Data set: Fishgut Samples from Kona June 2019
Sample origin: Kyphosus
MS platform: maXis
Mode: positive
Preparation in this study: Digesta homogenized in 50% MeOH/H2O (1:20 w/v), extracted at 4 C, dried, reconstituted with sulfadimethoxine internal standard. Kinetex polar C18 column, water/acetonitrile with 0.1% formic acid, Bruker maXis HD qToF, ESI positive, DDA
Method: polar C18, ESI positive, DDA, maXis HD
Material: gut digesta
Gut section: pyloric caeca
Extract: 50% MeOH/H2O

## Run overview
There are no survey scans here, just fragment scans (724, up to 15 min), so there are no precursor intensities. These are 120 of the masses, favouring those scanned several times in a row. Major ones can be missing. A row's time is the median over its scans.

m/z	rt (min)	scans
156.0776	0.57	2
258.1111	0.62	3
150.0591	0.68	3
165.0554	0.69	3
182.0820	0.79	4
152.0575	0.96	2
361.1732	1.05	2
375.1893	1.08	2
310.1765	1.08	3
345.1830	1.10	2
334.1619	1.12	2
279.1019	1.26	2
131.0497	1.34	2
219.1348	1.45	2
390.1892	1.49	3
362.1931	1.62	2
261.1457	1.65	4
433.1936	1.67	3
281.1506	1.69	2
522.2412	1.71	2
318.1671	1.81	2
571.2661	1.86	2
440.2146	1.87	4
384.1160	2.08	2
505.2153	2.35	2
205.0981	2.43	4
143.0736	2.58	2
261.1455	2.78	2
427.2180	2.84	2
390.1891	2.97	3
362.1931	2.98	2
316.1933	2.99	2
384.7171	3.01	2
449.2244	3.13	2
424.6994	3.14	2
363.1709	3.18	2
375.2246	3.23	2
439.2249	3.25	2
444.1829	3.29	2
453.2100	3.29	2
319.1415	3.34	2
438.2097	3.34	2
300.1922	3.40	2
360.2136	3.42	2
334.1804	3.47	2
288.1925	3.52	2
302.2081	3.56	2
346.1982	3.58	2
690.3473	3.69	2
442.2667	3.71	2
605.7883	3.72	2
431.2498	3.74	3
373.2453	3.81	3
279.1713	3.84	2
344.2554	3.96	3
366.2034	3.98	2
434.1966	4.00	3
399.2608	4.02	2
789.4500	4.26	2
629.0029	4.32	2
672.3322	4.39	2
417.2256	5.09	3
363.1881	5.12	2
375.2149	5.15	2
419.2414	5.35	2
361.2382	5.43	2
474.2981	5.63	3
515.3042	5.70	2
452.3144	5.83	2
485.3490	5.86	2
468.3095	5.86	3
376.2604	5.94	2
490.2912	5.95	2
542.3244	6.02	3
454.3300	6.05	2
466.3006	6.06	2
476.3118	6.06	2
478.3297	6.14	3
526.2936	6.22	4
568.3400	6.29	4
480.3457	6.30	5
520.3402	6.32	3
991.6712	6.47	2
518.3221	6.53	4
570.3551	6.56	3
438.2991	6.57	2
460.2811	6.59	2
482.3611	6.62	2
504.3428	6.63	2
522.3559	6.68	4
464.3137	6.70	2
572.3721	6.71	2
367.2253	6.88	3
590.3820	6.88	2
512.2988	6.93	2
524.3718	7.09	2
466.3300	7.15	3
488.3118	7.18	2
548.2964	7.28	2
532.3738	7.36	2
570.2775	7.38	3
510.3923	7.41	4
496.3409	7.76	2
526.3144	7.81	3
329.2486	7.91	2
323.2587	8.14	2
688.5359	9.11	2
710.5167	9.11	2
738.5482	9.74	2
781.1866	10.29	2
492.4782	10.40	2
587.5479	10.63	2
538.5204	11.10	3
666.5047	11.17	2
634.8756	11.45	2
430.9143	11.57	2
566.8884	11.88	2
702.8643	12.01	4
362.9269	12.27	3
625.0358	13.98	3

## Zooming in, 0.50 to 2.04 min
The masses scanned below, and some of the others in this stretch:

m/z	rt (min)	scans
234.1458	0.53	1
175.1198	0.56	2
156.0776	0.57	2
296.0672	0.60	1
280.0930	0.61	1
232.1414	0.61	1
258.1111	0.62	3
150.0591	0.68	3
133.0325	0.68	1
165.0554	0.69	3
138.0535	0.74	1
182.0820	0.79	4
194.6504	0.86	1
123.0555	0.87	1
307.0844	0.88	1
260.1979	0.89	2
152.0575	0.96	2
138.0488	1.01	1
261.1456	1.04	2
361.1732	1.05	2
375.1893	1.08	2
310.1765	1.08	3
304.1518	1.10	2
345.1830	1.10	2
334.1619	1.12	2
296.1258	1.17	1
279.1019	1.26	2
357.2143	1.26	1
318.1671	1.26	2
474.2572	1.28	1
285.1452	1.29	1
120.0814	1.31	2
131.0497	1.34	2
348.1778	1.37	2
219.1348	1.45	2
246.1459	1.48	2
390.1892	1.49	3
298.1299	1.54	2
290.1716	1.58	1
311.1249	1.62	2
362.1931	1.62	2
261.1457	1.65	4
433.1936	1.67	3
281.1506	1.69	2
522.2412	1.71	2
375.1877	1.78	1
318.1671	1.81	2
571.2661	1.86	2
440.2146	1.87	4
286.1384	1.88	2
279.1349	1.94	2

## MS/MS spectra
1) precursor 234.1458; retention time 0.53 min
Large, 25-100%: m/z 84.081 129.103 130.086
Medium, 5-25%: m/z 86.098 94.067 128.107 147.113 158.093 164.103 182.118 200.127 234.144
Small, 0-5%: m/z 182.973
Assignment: Likely Seryl-lysine, NCCCCC(NC(=O)C(N)CO)C(=O)O or a close isomer (C9H19N3O4, [M+H]+). Estimated probability 0.74. Likely class: Carboxylic acids and derivatives.
Peaks: m/z 84.081 C5H10N+ (loss of C4H10N2O4); m/z 86.098 C5H12N+ (loss of C4H8N2O4); m/z 128.107 C7H14NO+ (loss of C2H6N2O3); m/z 130.086 C6H12NO2+ (loss of C3H8N2O2); m/z 147.113 C6H15N2O2+ (loss of C3H5NO2); m/z 158.093 C6H12N3O2+ (loss of C3H8O2); m/z 164.103 C5H14N3O3+ (loss of C4H6O); m/z 234.144 C9H20N3O4+ (precursor)

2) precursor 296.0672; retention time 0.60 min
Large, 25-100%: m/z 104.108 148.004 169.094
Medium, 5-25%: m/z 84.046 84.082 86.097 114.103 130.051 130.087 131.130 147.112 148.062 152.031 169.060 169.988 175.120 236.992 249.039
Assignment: Likely Glycero-3-phosphocholine, C[N+](C)(C)CCOP(=O)([O-])OCC(O)CO (C8H20NO6P, [M+K]+). This ion alone may not settle the call. Estimated probability 0.70.
Peaks: m/z 84.046 C4H6NO+; m/z 84.082 C5H10N+; m/z 86.097 C5H12N+; m/z 104.108 C5H14NO+ choline; m/z 130.051 C5H8NO3+; m/z 130.087 C6H12NO2+; m/z 236.992 C5H11KO6P+ (piece *CCOP(=O)([O-])OCC(O)CO)

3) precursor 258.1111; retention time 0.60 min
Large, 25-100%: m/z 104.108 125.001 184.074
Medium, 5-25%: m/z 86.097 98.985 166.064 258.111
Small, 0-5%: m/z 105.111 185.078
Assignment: Comes out with scan 2, and together they fit one molecule, C8H20NO6P, as [M+K]+ there and [M+H]+ here. Neutral formula C8H20NO6P ([M+H]+); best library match Glycero-3-phosphocholine, SMILES C[N+](C)(C)CCOP(=O)([O-])OCC(O)CO. Class: Lipids and lipid-like molecules / Glycerophospholipids.
Peaks: m/z 86.097 C5H12N+ (loss of C3H9O6P); m/z 98.985 H4O4P+ (loss of C8H17NO2); m/z 104.108 C5H14NO+ choline; m/z 125.001 C2H6O4P+ (loss of C6H15NO2); m/z 166.064 C5H13NO3P+ (piece *P(=O)([O-])OCC[N+](C)(C)C); m/z 184.074 C5H15NO4P+ phosphocholine head group; m/z 258.111 C8H21NO6P+ (precursor)

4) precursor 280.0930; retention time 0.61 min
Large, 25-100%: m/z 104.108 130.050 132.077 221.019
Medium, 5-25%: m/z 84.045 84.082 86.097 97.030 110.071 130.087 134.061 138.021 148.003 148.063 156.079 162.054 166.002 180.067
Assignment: Appears at about the same time as scan 2, and together they fit one molecule, C8H20NO6P, as [M+K]+ there and [M+Na]+ here. Likely Glycero-3-phosphocholine, C[N+](C)(C)CCOP(=O)([O-])OCC(O)CO (C8H20NO6P, [M+Na]+). Estimated probability 0.81. Likely class: Glycerophospholipids.
Structure candidates for C8H20NO6P [M+Na]+, most likely first: Glycero-3-phosphocholine, C[N+](C)(C)CCOP(=O)([O-])OCC(O)CO, p=81%; beta-glycerylphosphocholine, C[N+](C)(C)CCOP(=O)([O-])OC(CO)CO, p=4%; not listed, p=15%
Peaks: m/z 84.045 C4H6NO+; m/z 84.082 C5H10N+; m/z 86.097 C5H12N+ (loss of C3H8NaO6P); m/z 97.030 C5H5O2+; m/z 104.108 C5H14NO+ choline; m/z 130.050 C5H8NO3+; m/z 130.087 C6H12NO2+; m/z 134.061 C8H8NO+; m/z 156.079 C4H15NO3P+ (loss of C4H5NaO3); m/z 221.019 C5H11NaO6P+ (piece *CCOP(=O)([O-])OCC(O)CO)

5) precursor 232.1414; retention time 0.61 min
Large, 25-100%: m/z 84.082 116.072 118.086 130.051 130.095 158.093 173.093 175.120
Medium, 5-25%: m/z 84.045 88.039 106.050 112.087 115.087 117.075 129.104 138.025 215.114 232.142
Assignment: Likely Gly-Arg, N=C(N)NCCCC(NC(=O)CN)C(=O)O or a close isomer (C8H17N5O3, [M+H]+). Estimated probability 0.70.
Peaks: m/z 84.045 C4H6NO+ (loss of C4H12N4O2); m/z 84.082 C5H10N+ (loss of C3H8N4O3); m/z 88.039 C3H6NO2+ (loss of C5H12N4O); m/z 106.050 C3H8NO3+ (loss of C5H10N4); m/z 112.087 C5H10N3+ (loss of C3H8N2O3); m/z 115.087 C5H11N2O+ (loss of C3H7N3O2); m/z 116.072 C5H10NO2+ (loss of C3H8N4O); m/z 118.086 C5H12NO2+ (loss of C3H6N4O); m/z 130.051 C5H8NO3+ (loss of C3H10N4); m/z 158.093 C6H12N3O2+ (loss of C2H6N2O); m/z 173.093 C7H13N2O3+ (loss of CH5N3); m/z 175.120 C6H15N4O2+ (loss of C2H3NO); m/z 215.114 C8H15N4O3+ (loss of NH3); m/z 232.142 C8H18N5O3+ (precursor)

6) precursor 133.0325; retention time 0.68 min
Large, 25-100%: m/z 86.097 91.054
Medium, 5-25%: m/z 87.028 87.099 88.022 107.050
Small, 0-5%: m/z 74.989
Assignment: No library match. Formula: undetermined. Mass differences fit CH2O2 to 87.028.

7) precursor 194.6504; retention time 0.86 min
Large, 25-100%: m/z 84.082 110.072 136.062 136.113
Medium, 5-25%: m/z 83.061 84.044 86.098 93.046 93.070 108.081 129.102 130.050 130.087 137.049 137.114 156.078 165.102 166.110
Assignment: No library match. Formula: undetermined.

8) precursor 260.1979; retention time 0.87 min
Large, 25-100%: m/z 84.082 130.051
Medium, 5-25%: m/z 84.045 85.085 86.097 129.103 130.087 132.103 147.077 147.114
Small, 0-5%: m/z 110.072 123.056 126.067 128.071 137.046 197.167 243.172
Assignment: Likely formula C12H25N3O3 ([M+H]+, ion C12H26N3O3+). Estimated probability 0.97.
Structure candidates for C12H25N3O3 [M+H]+, most likely first: Lysyl-Isoleucine, CCC(C)C(NC(=O)C(N)CCCCN)C(=O)O, p=9%; isoleucyl-lysine, CCC(C)C(N)C(=O)NC(CCCCN)C(=O)O, p=5%; H-Lys-Leu-OH, CC(C)CC(NC(=O)C(N)CCCCN)C(=O)O, p=5%; 6-amino-2-(2-aminohexanoylamino)hexanoic acid, CCCCC(N)C(=O)NC(CCCCN)C(=O)O, p=3%; not listed, p=78%
Peaks: m/z 84.045 C4H6NO+ (loss of C8H20N2O2); m/z 84.082 C5H10N+ (loss of C7H16N2O3); m/z 86.097 C5H12N+ (loss of C7H14N2O3); m/z 123.056 C6H7N2O+; m/z 128.071 C6H10NO2+ (loss of C6H16N2O); m/z 130.051 C5H8NO3+ (loss of C7H18N2); m/z 130.087 C6H12NO2+ (loss of C6H14N2O); m/z 132.103 C6H14NO2+ (loss of C6H12N2O); m/z 147.077 C5H11N2O3+ (loss of C7H15N); m/z 147.114 C6H15N2O2+ (loss of C6H11NO); m/z 243.172 C12H23N2O3+ (loss of NH3)

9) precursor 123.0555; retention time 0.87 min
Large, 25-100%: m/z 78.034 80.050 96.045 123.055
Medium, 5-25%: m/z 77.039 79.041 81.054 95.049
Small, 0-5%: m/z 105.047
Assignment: Likely Nicotinamide, NC(=O)c1cccnc1 (C6H6N2O, [M+H]+). Estimated probability 0.90. Likely class: Pyridines and derivatives.
Structure candidates for C6H6N2O [M+H]+, most likely first: Nicotinamide, NC(=O)c1cccnc1, p=90%; not listed, p=10%
Peaks: m/z 78.034 C5H4N+ (loss of CH3NO); m/z 80.050 C5H6N+ (loss of HNCO); m/z 96.045 C5H6NO+ (loss of HCN); m/z 123.055 C6H7N2O+ (precursor)

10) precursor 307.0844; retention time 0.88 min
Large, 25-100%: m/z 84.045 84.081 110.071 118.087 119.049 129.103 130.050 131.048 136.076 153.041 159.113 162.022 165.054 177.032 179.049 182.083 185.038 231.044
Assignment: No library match. Formula: undetermined. Low-mass fragments fit 84.081 C5H10N+, 84.045 C4H6NO+. Often a marker: 84.081 (lysine or pipecolate immonium), 84.045 (glutamate or glutamine fragment); isomers are possible.

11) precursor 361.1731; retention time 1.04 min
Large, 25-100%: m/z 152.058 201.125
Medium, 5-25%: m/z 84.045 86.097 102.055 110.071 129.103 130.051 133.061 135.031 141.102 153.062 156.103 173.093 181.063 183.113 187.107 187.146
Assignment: Likely formula C14H24N4O7 ([M+H]+, ion C14H25N4O7+). Estimated probability 0.88.
Peaks: m/z 84.045 C4H6NO+; m/z 86.097 C5H12N+; m/z 102.055 C4H8NO2+; m/z 110.071 C5H8N3+; m/z 130.051 C5H8NO3+; m/z 133.061 C4H9N2O3+; m/z 135.031 C5H3N4O+; m/z 141.102 C7H13N2O+; m/z 156.103 C8H14NO2+; m/z 173.093 C7H13N2O3+ (loss of C7H12N2O4); m/z 181.063 C8H9N2O3+ (loss of C6H16N2O4); m/z 183.113 C9H15N2O2+ (loss of C5H10N2O5); m/z 187.146 C9H19N2O2+ (loss of C5H6N2O5); m/z 201.125 C9H17N2O3+ (loss of C5H8N2O4)

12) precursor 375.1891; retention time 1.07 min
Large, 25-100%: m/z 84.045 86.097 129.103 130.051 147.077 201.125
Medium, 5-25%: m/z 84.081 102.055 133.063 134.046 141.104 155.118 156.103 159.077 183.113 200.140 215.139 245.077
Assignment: Likely formula C15H26N4O7 ([M+H]+, ion C15H27N4O7+). Estimated probability 0.88.
Peaks: m/z 84.045 C4H6NO+; m/z 84.081 C5H10N+; m/z 86.097 C5H12N+; m/z 102.055 C4H8NO2+; m/z 130.051 C5H8NO3+; m/z 133.063 C4H9N2O3+; m/z 134.046 C4H8NO4+; m/z 141.104 C7H13N2O+; m/z 147.077 C5H11N2O3+; m/z 155.118 C8H15N2O+; m/z 156.103 C8H14NO2+; m/z 159.077 C6H11N2O3+; m/z 183.113 C9H15N2O2+ (loss of C6H12N2O5); m/z 200.140 C9H18N3O2+ (loss of C6H9NO5); m/z 201.125 C9H17N2O3+ (loss of C6H10N2O4); m/z 215.139 C10H19N2O3+ (loss of C5H8N2O4); m/z 245.077 C9H13N2O6+ (loss of C6H14N2O)

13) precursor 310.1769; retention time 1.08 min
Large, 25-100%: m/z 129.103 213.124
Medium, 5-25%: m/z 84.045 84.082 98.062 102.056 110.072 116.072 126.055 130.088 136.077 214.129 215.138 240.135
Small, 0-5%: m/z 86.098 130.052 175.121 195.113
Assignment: Tentatively Pro-Pro-Pro, O=C(O)C1CCCN1C(=O)C1CCCN1C(=O)C1CCCN1 or a related isomer (C15H23N3O4, [M+H]+). Estimated probability 0.65.
Peaks: m/z 84.045 C4H6NO+; m/z 84.082 C5H10N+; m/z 86.098 C5H12N+; m/z 98.062 C5H8NO+; m/z 102.056 C4H8NO2+; m/z 110.072 C5H8N3+; m/z 116.072 C5H10NO2+ (loss of C10H14N2O2); m/z 126.055 C6H8NO2+ (loss of C9H16N2O2); m/z 130.052 C5H8NO3+ (loss of C10H16N2O); m/z 130.088 C6H12NO2+ (loss of C9H12N2O2); m/z 136.077 C8H10NO+ (loss of C7H14N2O3); m/z 195.113 C10H15N2O2+ (loss of C5H9NO2); m/z 213.124 C10H17N2O3+ (loss of C5H7NO); m/z 240.135 C11H18N3O3+ (loss of C4H6O)

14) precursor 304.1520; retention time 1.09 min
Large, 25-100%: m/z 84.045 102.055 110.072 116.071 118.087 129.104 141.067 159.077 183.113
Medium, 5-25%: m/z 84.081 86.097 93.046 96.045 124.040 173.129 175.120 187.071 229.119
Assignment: Likely formula C12H21N3O6 ([M+H]+, ion C12H22N3O6+). Estimated probability 0.87.
Structure candidates for C12H21N3O6 [M+H]+, most likely first: Gly-Glu-Val, CC(C)C(NC(=O)C(CCC(=O)O)NC(=O)CN)C(=O)O, p=23%; not listed, p=77%
Peaks: m/z 84.045 C4H6NO+; m/z 84.081 C5H10N+; m/z 86.097 C5H12N+; m/z 93.046 C5H5N2+; m/z 96.045 C5H6NO+; m/z 102.055 C4H8NO2+; m/z 110.072 C5H8N3+ (loss of C7H14O6); m/z 116.071 C5H10NO2+ (loss of C7H12N2O4); m/z 118.087 C5H12NO2+ (loss of C7H10N2O4); m/z 124.040 C6H6NO2+ (loss of C6H16N2O4); m/z 141.067 C6H9N2O2+ (loss of C6H13NO4); m/z 159.077 C6H11N2O3+ (loss of C6H11NO3); m/z 173.129 C8H17N2O2+ (loss of C4H5NO4); m/z 183.113 C9H15N2O2+ (loss of C3H7NO4); m/z 187.071 C7H11N2O4+ (loss of C5H11NO2); m/z 229.119 C10H17N2O4+ (loss of C2H5NO2)

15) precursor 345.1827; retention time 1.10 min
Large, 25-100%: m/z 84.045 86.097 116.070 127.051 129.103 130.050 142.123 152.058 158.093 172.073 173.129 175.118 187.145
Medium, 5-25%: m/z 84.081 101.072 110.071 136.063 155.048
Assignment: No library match. Formula candidates: C19H25N2O4+ 0.30. Low-mass fragments fit 130.050 C5H8NO3+, 116.070 C5H10NO2+, 101.072 C4H9N2O+, 86.097 C5H12N+, 84.081 C5H10N+, 84.045 C4H6NO+. Often a marker: 86.097 (leucine or isoleucine immonium), 84.081 (lysine or pipecolate immonium), 84.045 (glutamate or glutamine fragment); isomers are possible.

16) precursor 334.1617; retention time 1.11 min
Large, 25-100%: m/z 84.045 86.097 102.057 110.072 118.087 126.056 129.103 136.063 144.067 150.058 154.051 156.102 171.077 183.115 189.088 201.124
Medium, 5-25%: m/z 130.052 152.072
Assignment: Likely formula C13H23N3O7 ([M+H]+, ion C13H24N3O7+). Estimated probability 0.88.
Peaks: m/z 84.045 C4H6NO+; m/z 86.097 C5H12N+; m/z 110.072 C5H8N3+; m/z 118.087 C5H12NO2+; m/z 126.056 C6H8NO2+; m/z 130.052 C5H8NO3+; m/z 144.067 C6H10NO3+ (loss of C7H14N2O4); m/z 152.072 C8H10NO2+ (loss of C5H14N2O5); m/z 154.051 C7H8NO3+ (loss of C6H16N2O4); m/z 156.102 C8H14NO2+ (loss of C5H10N2O5); m/z 171.077 C7H11N2O3+ (loss of C6H13NO4); m/z 183.115 C9H15N2O2+ (loss of C4H9NO5); m/z 189.088 C7H13N2O4+ (loss of C6H11NO3); m/z 201.124 C9H17N2O3+ (loss of C4H7NO4)

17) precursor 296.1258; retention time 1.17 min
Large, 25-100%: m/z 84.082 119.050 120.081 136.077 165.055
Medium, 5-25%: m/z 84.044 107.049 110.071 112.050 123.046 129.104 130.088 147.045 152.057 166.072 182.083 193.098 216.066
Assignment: Tentatively Asparaginyl-Tyrosine, NC(=O)CC(N)C(=O)NC(Cc1ccc(O)cc1)C(=O)O or a related isomer (C13H17N3O5, [M+H]+). Estimated probability 0.53. Likely class: Carboxylic acids and derivatives.
Peaks: m/z 84.044 C4H6NO+; m/z 84.082 C5H10N+; m/z 107.049 C7H7O+ (loss of C6H11N3O4); m/z 110.071 C5H8N3+ (loss of C8H10O5); m/z 112.050 C4H6N3O+ (loss of C9H12O4); m/z 119.050 C8H7O+ (loss of C5H11N3O4); m/z 123.046 C7H7O2+ (loss of C6H11N3O3); m/z 130.088 C6H12NO2+ (loss of C7H6N2O3); m/z 136.077 C8H10NO+ (loss of C5H8N2O4); m/z 147.045 C9H7O2+ (loss of C4H11N3O3); m/z 152.057 C4H10NO5+ (loss of C9H8N2); m/z 165.055 C9H9O3+ (loss of C4H9N3O2); m/z 166.072 C5H12NO5+ (loss of C8H6N2); m/z 182.083 C9H12NO3+ (loss of C4H6N2O2); m/z 193.098 C10H13N2O2+ (loss of C3H5NO3); m/z 216.066 C12H10NO3+

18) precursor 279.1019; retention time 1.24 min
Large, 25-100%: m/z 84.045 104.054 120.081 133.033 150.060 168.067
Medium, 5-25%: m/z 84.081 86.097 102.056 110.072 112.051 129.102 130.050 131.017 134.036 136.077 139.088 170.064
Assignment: Likely gamma-Glutamylmethionine, CSCCC(NC(=O)CCC(N)C(=O)O)C(=O)O (C10H18N2O5S, [M+H]+). Estimated probability 0.76. Likely class: Carboxylic acids and derivatives.
Structure candidates for C10H18N2O5S [M+H]+, most likely first: gamma-Glutamylmethionine, CSCCC(NC(=O)CCC(N)C(=O)O)C(=O)O, p=76%; not listed, p=24%
Peaks: m/z 84.045 C4H6NO+ (loss of C6H13NO4S); m/z 84.081 C5H10N+ (loss of C5H9NO5S); m/z 86.097 C5H12N+ (loss of C5H7NO5S); m/z 102.056 C4H8NO2+ (piece *CCC(N)C(=O)O); m/z 104.054 C4H10NS+ (loss of C6H9NO5); m/z 130.050 C5H8NO3+ (piece *C(=O)CCC(N)C(=O)O); m/z 131.017 C5H7O2S+ (loss of C5H12N2O3); m/z 133.033 C5H9O2S+ (piece *C(CCSC)C(=O)O); m/z 136.077 C8H10NO+; m/z 139.088 C7H11N2O+ (loss of C3H8O4S); m/z 150.060 C5H12NO2S+ (piece *NC(CCSC)C(=O)O); m/z 168.067 C8H10NO3+; m/z 170.064 C8H12NOS+ (loss of C2H7NO4)

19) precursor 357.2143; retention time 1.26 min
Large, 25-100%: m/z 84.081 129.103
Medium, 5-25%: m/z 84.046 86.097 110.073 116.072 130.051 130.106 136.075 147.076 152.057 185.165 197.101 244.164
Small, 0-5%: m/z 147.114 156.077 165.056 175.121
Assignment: Ion formula probably C16H29N4O5+. A better scan would help confirm this. Estimated probability 0.74.
Peaks: m/z 84.046 C4H6NO+; m/z 84.081 C5H10N+; m/z 86.097 C5H12N+; m/z 110.073 C5H8N3+; m/z 116.072 C5H10NO2+; m/z 130.051 C5H8NO3+; m/z 147.076 C5H11N2O3+; m/z 147.114 C6H15N2O2+; m/z 152.057 C4H10NO5+; m/z 156.077 C6H10N3O2+; m/z 185.165 C10H21N2O+ (loss of C6H8N2O4)

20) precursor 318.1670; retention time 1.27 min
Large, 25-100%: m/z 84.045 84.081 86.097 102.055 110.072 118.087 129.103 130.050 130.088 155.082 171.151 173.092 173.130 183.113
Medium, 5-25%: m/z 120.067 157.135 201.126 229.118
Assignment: Likely formula C13H23N3O6 ([M+H]+, ion C13H24N3O6+). Estimated probability 0.88.
Structure candidates for C13H23N3O6 [M+H]+, most likely first: Glu-Ala-Val, CC(NC(=O)C(N)CCC(=O)O)C(=O)NC(C(=O)O)C(C)C, p=12%; Ala-Glu-Val, CC(N)C(=O)NC(CCC(=O)O)C(=O)NC(C(=O)O)C(C)C, p=3%; not listed, p=85%
Peaks: m/z 84.045 C4H6NO+; m/z 84.081 C5H10N+; m/z 86.097 C5H12N+; m/z 102.055 C4H8NO2+; m/z 110.072 C5H8N3+; m/z 118.087 C5H12NO2+; m/z 130.050 C5H8NO3+ (loss of C8H16N2O3); m/z 130.088 C6H12NO2+ (loss of C7H12N2O4); m/z 155.082 C7H11N2O2+ (loss of C6H13NO4); m/z 157.135 C8H17N2O+ (loss of C5H7NO5); m/z 171.151 C9H19N2O+ (loss of C4H5NO5); m/z 173.092 C7H13N2O3+ (loss of C6H11NO3); m/z 173.130 C8H17N2O2+ (loss of C5H7NO4); m/z 183.113 C9H15N2O2+ (loss of C4H9NO4); m/z 201.126 C9H17N2O3+ (loss of C4H7NO3); m/z 229.118 C10H17N2O4+ (loss of C3H7NO2)

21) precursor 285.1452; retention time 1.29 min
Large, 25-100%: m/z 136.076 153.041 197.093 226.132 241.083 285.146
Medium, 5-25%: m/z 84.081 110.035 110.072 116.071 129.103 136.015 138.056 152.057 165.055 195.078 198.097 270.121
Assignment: Likely Palythene, CC=CNC1=C(OC)C(=NCC(=O)O)CC(O)(CO)C1 (C13H20N2O5, [M+H]+). Estimated probability 0.84. Likely class: Carboxylic acids and derivatives.
Structure candidates for C13H20N2O5 [M+H]+, most likely first: Palythene, CC=CNC1=C(OC)C(=NCC(=O)O)CC(O)(CO)C1, p=84%; not listed, p=16%
Peaks: m/z 84.081 C5H10N+; m/z 116.071 C5H10NO2+ (loss of C8H11NO3); m/z 136.076 C8H10NO+ (loss of C5H11NO4); m/z 138.056 C7H8NO2+ (loss of C6H13NO3); m/z 152.057 C4H10NO5+ (loss of C9H11N); m/z 165.055 C9H9O3+ (loss of C4H12N2O2); m/z 195.078 C9H11N2O3+ (loss of C4H10O2); m/z 197.093 C9H13N2O3+ (loss of C4H8O2); m/z 241.083 C10H13N2O5+ (loss of C3H8); m/z 285.146 C13H21N2O5+ (precursor)

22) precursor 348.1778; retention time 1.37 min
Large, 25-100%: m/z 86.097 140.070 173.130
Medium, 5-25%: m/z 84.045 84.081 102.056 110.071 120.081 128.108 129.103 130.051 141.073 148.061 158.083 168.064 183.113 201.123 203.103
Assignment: Likely formula C14H25N3O7 ([M+H]+, ion C14H26N3O7+). A better scan would help confirm this. Estimated probability 0.78.
Peaks: m/z 84.045 C4H6NO+; m/z 84.081 C5H10N+; m/z 86.097 C5H12N+; m/z 102.056 C4H8NO2+; m/z 110.071 C5H8N3+; m/z 128.108 C7H14NO+; m/z 130.051 C5H8NO3+; m/z 140.070 C7H10NO2+; m/z 148.061 C5H10NO4+; m/z 158.083 C7H12NO3+ (loss of C7H14N2O4); m/z 173.130 C8H17N2O2+ (loss of C6H9NO5); m/z 183.113 C9H15N2O2+ (loss of C5H11NO5); m/z 203.103 C8H15N2O4+ (loss of C6H11NO3)

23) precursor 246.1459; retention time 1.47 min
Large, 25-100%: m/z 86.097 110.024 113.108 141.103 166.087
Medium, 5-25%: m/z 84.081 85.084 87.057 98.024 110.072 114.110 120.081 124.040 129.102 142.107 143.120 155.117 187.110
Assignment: Tentatively Asn-Leu, CC(C)CC(NC(=O)C(N)CC(N)=O)C(=O)O or a related isomer (C10H19N3O4, [M+H]+). Estimated probability 0.63. Likely class: Carboxylic acids and derivatives.
Peaks: m/z 84.081 C5H10N+ (loss of C5H10N2O4); m/z 86.097 C5H12N+ (loss of C5H8N2O4); m/z 98.024 C4H4NO2+ (loss of C6H16N2O2); m/z 110.024 C5H4NO2+; m/z 110.072 C5H8N3+ (loss of C5H12O4); m/z 113.108 C6H13N2+ (loss of C4H7NO4); m/z 124.040 C6H6NO2+; m/z 141.103 C7H13N2O+ (loss of C3H7NO3); m/z 143.120 C7H15N2O+ (loss of C3H5NO3); m/z 155.117 C8H15N2O+ (loss of C2H5NO3); m/z 166.087 C9H12NO2+; m/z 187.110 C8H15N2O3+ (loss of C2H5NO)

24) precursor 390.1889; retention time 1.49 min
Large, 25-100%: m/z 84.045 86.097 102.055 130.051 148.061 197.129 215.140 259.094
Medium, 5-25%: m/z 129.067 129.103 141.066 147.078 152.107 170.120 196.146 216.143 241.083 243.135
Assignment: Tentatively Leu-Glu-Glu, CC(C)CC(N)C(=O)NC(CCC(=O)O)C(=O)NC(CCC(=O)O)C(=O)O or a related isomer (C16H27N3O8, [M+H]+). Estimated probability 0.52. Likely class: Polypeptides.
Structure candidates for C16H27N3O8 [M+H]+, most likely first: Leu-Glu-Glu, CC(C)CC(N)C(=O)NC(CCC(=O)O)C(=O)NC(CCC(=O)O)C(=O)O, p=40%; Ile-Glu-Glu, CCC(C)C(N)C(=O)NC(CCC(=O)O)C(=O)NC(CCC(=O)O)C(=O)O, p=6%; not listed, p=54%
Peaks: m/z 84.045 C4H6NO+; m/z 86.097 C5H12N+; m/z 102.055 C4H8NO2+; m/z 129.067 C5H9N2O2+; m/z 130.051 C5H8NO3+; m/z 141.066 C6H9N2O2+; m/z 147.078 C5H11N2O3+; m/z 148.061 C5H10NO4+; m/z 152.107 C9H14NO+; m/z 170.120 C9H16NO2+; m/z 196.146 C10H18N3O+ (loss of C6H10O7); m/z 197.129 C10H17N2O2+ (loss of C6H11NO6); m/z 215.140 C10H19N2O3+ (loss of C6H9NO5); m/z 241.083 C10H13N2O5+ (loss of C6H15NO3); m/z 243.135 C11H19N2O4+ (loss of C5H9NO4); m/z 259.094 C10H15N2O6+ (loss of C6H13NO2)

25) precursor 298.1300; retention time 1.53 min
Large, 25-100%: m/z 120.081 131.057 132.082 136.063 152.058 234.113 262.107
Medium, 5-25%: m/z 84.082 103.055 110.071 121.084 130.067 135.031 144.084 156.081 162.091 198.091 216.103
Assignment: Likely formula C14H19NO6 ([M+H]+, ion C14H20NO6+). Estimated probability 0.92. Likely class: Carboxylic acids and derivatives. A better scan would help confirm this.
Structure candidates for C14H19NO6 [M+H]+, most likely first: O=C(O)C(Cc1ccccc1)NCC1(O)OCC(O)C1O, p=25%; O=CC(NC(Cc1ccccc1)C(=O)O)C(O)C(O)CO (in silico), p=5%; not listed, p=70%
Peaks: m/z 84.082 C5H10N+; m/z 103.055 C8H7+ (loss of C6H13NO6); m/z 130.067 C9H8N+ (loss of C5H12O6); m/z 132.082 C9H10N+ (loss of C5H10O6); m/z 135.031 C4H7O5+ (loss of C10H13NO); m/z 156.081 C11H10N+; m/z 162.091 C10H12NO+ (loss of C4H8O5); m/z 198.091 C13H12NO+; m/z 216.103 C13H14NO2+; m/z 234.113 C13H16NO3+ (loss of CH2O2 + H2O); m/z 262.107 C14H16NO4+ (loss of 2 H2O)

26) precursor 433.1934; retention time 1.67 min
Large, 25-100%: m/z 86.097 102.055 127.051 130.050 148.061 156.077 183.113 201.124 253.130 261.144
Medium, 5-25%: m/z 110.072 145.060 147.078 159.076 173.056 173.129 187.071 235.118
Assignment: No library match. Formula: undetermined. Mass differences fit C6H12O6 to 253.130. Low-mass fragments fit 173.056 C6H9N2O4+, 102.055 C4H8NO2+, 86.097 C5H12N+. Often a marker: 86.097 (leucine or isoleucine immonium); isomers are possible.

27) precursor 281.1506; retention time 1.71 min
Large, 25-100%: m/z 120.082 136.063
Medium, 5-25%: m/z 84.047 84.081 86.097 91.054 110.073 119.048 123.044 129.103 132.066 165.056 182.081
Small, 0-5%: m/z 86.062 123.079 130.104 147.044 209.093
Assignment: Ion formula probably C14H21N2O4+. Estimated probability 0.54.
Structure candidates for C14H20N2O4 [M+H]+, most likely first: 2-(5-aminopentanoylamino)-3-(4-hydroxyphenyl)propanoic acid, NCCCCC(=O)NC(Cc1ccc(O)cc1)C(=O)O, p=27%; Val-Tyr, CC(C)C(N)C(=O)NC(Cc1ccc(O)cc1)C(=O)O, p=6%; not listed, p=67%
Peaks: m/z 84.081 C5H10N+ (loss of C9H11NO4); m/z 86.062 C4H8NO+ (loss of C10H13NO3); m/z 86.097 C5H12N+ (loss of C9H9NO4); m/z 91.054 C7H7+ (loss of C7H14N2O4); m/z 123.044 C7H7O2+ (loss of C7H14N2O2); m/z 132.066 C5H10NO3+ (loss of C9H11NO); m/z 165.056 C9H9O3+ (loss of C5H12N2O); m/z 182.081 C9H12NO3+ (loss of C5H9NO)

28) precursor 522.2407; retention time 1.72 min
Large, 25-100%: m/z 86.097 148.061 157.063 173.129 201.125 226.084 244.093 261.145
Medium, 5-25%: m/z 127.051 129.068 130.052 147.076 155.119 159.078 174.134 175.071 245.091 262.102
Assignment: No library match. Formula: undetermined. Low-mass fragments fit 147.076 C5H11N2O3+, 86.097 C5H12N+. Often a marker: 86.097 (leucine or isoleucine immonium); isomers are possible.

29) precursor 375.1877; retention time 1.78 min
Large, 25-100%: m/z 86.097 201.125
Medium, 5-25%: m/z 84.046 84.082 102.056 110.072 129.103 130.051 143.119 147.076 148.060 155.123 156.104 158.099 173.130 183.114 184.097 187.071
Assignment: Likely formula C15H26N4O7 ([M+H]+, ion C15H27N4O7+). A better scan would help confirm this. Estimated probability 0.78.
Peaks: m/z 84.046 C4H6NO+; m/z 84.082 C5H10N+; m/z 86.097 C5H12N+; m/z 102.056 C4H8NO2+; m/z 110.072 C5H8N3+; m/z 130.051 C5H8NO3+; m/z 143.119 C7H15N2O+; m/z 148.060 C5H10NO4+; m/z 156.104 C8H14NO2+; m/z 158.099 C11H12N+; m/z 173.130 C8H17N2O2+; m/z 183.114 C9H15N2O2+ (loss of C6H12N2O5); m/z 184.097 C9H14NO3+ (loss of C6H13N3O4); m/z 187.071 C7H11N2O4+ (loss of C8H16N2O3); m/z 201.125 C9H17N2O3+ (loss of C6H10N2O4)

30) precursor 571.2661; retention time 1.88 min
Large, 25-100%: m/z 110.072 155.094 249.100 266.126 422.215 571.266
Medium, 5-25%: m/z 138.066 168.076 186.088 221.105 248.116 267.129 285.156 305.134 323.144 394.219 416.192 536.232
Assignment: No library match. Formula: undetermined.

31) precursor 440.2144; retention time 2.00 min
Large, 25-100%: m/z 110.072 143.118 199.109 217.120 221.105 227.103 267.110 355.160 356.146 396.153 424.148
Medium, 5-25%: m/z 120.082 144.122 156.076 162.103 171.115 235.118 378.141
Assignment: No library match. Formula: undetermined.

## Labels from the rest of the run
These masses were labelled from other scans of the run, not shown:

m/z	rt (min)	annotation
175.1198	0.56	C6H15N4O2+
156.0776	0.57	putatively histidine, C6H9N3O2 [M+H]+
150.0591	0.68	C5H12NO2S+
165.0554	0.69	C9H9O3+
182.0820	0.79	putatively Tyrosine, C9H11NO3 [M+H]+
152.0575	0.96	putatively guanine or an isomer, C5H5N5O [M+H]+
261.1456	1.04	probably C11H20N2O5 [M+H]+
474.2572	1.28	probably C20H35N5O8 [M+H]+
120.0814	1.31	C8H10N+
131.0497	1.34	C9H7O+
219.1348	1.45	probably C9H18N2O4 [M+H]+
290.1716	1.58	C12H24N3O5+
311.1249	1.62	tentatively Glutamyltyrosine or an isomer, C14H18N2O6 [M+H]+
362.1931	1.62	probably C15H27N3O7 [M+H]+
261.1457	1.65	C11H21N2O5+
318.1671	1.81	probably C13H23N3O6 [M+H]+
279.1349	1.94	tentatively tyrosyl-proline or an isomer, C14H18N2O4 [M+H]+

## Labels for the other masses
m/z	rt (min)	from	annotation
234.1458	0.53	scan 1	likely Seryl-lysine or an isomer, C9H19N3O4 [M+H]+
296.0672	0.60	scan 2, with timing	probably [M+K]+ of the molecule that gives 258.1111 (putatively Glycero-3-phosphocholine)
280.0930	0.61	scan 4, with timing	probably [M+Na]+ of the molecule that gives 258.1111 (putatively Glycero-3-phosphocholine)
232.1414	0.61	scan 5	likely Gly-Arg or an isomer, C8H17N5O3 [M+H]+
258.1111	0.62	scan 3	putatively Glycero-3-phosphocholine, C8H20NO6P [M+H]+
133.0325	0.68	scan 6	unknown
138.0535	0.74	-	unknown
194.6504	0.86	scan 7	unknown
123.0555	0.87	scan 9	likely Nicotinamide, C6H6N2O [M+H]+
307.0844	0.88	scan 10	unknown
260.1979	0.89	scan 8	probably C12H25N3O3 [M+H]+
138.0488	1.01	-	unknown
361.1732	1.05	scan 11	probably C14H24N4O7 [M+H]+
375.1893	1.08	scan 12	probably C15H26N4O7 [M+H]+
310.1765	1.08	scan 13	tentatively Pro-Pro-Pro or an isomer, C15H23N3O4 [M+H]+
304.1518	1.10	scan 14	probably C12H21N3O6 [M+H]+
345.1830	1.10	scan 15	unknown
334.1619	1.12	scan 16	probably C13H23N3O7 [M+H]+
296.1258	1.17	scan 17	tentatively Asparaginyl-Tyrosine or an isomer, C13H17N3O5 [M+H]+
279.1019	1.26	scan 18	likely gamma-Glutamylmethionine, C10H18N2O5S [M+H]+
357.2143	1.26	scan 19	tentatively C16H29N4O5+
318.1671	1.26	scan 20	probably C13H23N3O6 [M+H]+
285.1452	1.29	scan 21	likely Palythene, C13H20N2O5 [M+H]+
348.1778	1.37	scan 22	probably C14H25N3O7 [M+H]+
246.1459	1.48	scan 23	tentatively Asn-Leu or an isomer, C10H19N3O4 [M+H]+
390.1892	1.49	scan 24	tentatively Leu-Glu-Glu or an isomer, C16H27N3O8 [M+H]+
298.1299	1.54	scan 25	probably C14H19NO6 [M+H]+
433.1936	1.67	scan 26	unknown
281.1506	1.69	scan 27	tentatively C14H21N2O4+
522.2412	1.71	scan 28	unknown
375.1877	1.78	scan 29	probably C15H26N4O7 [M+H]+
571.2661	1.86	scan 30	unknown
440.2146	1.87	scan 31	unknown
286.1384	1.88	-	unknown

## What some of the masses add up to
- At 0.62 min, 3 masses probably come from one molecule, putatively Glycero-3-phosphocholine (C8H20NO6P): 258.1111 [M+H]+, 280.0930 [M+Na]+ and 296.0672 [M+K]+.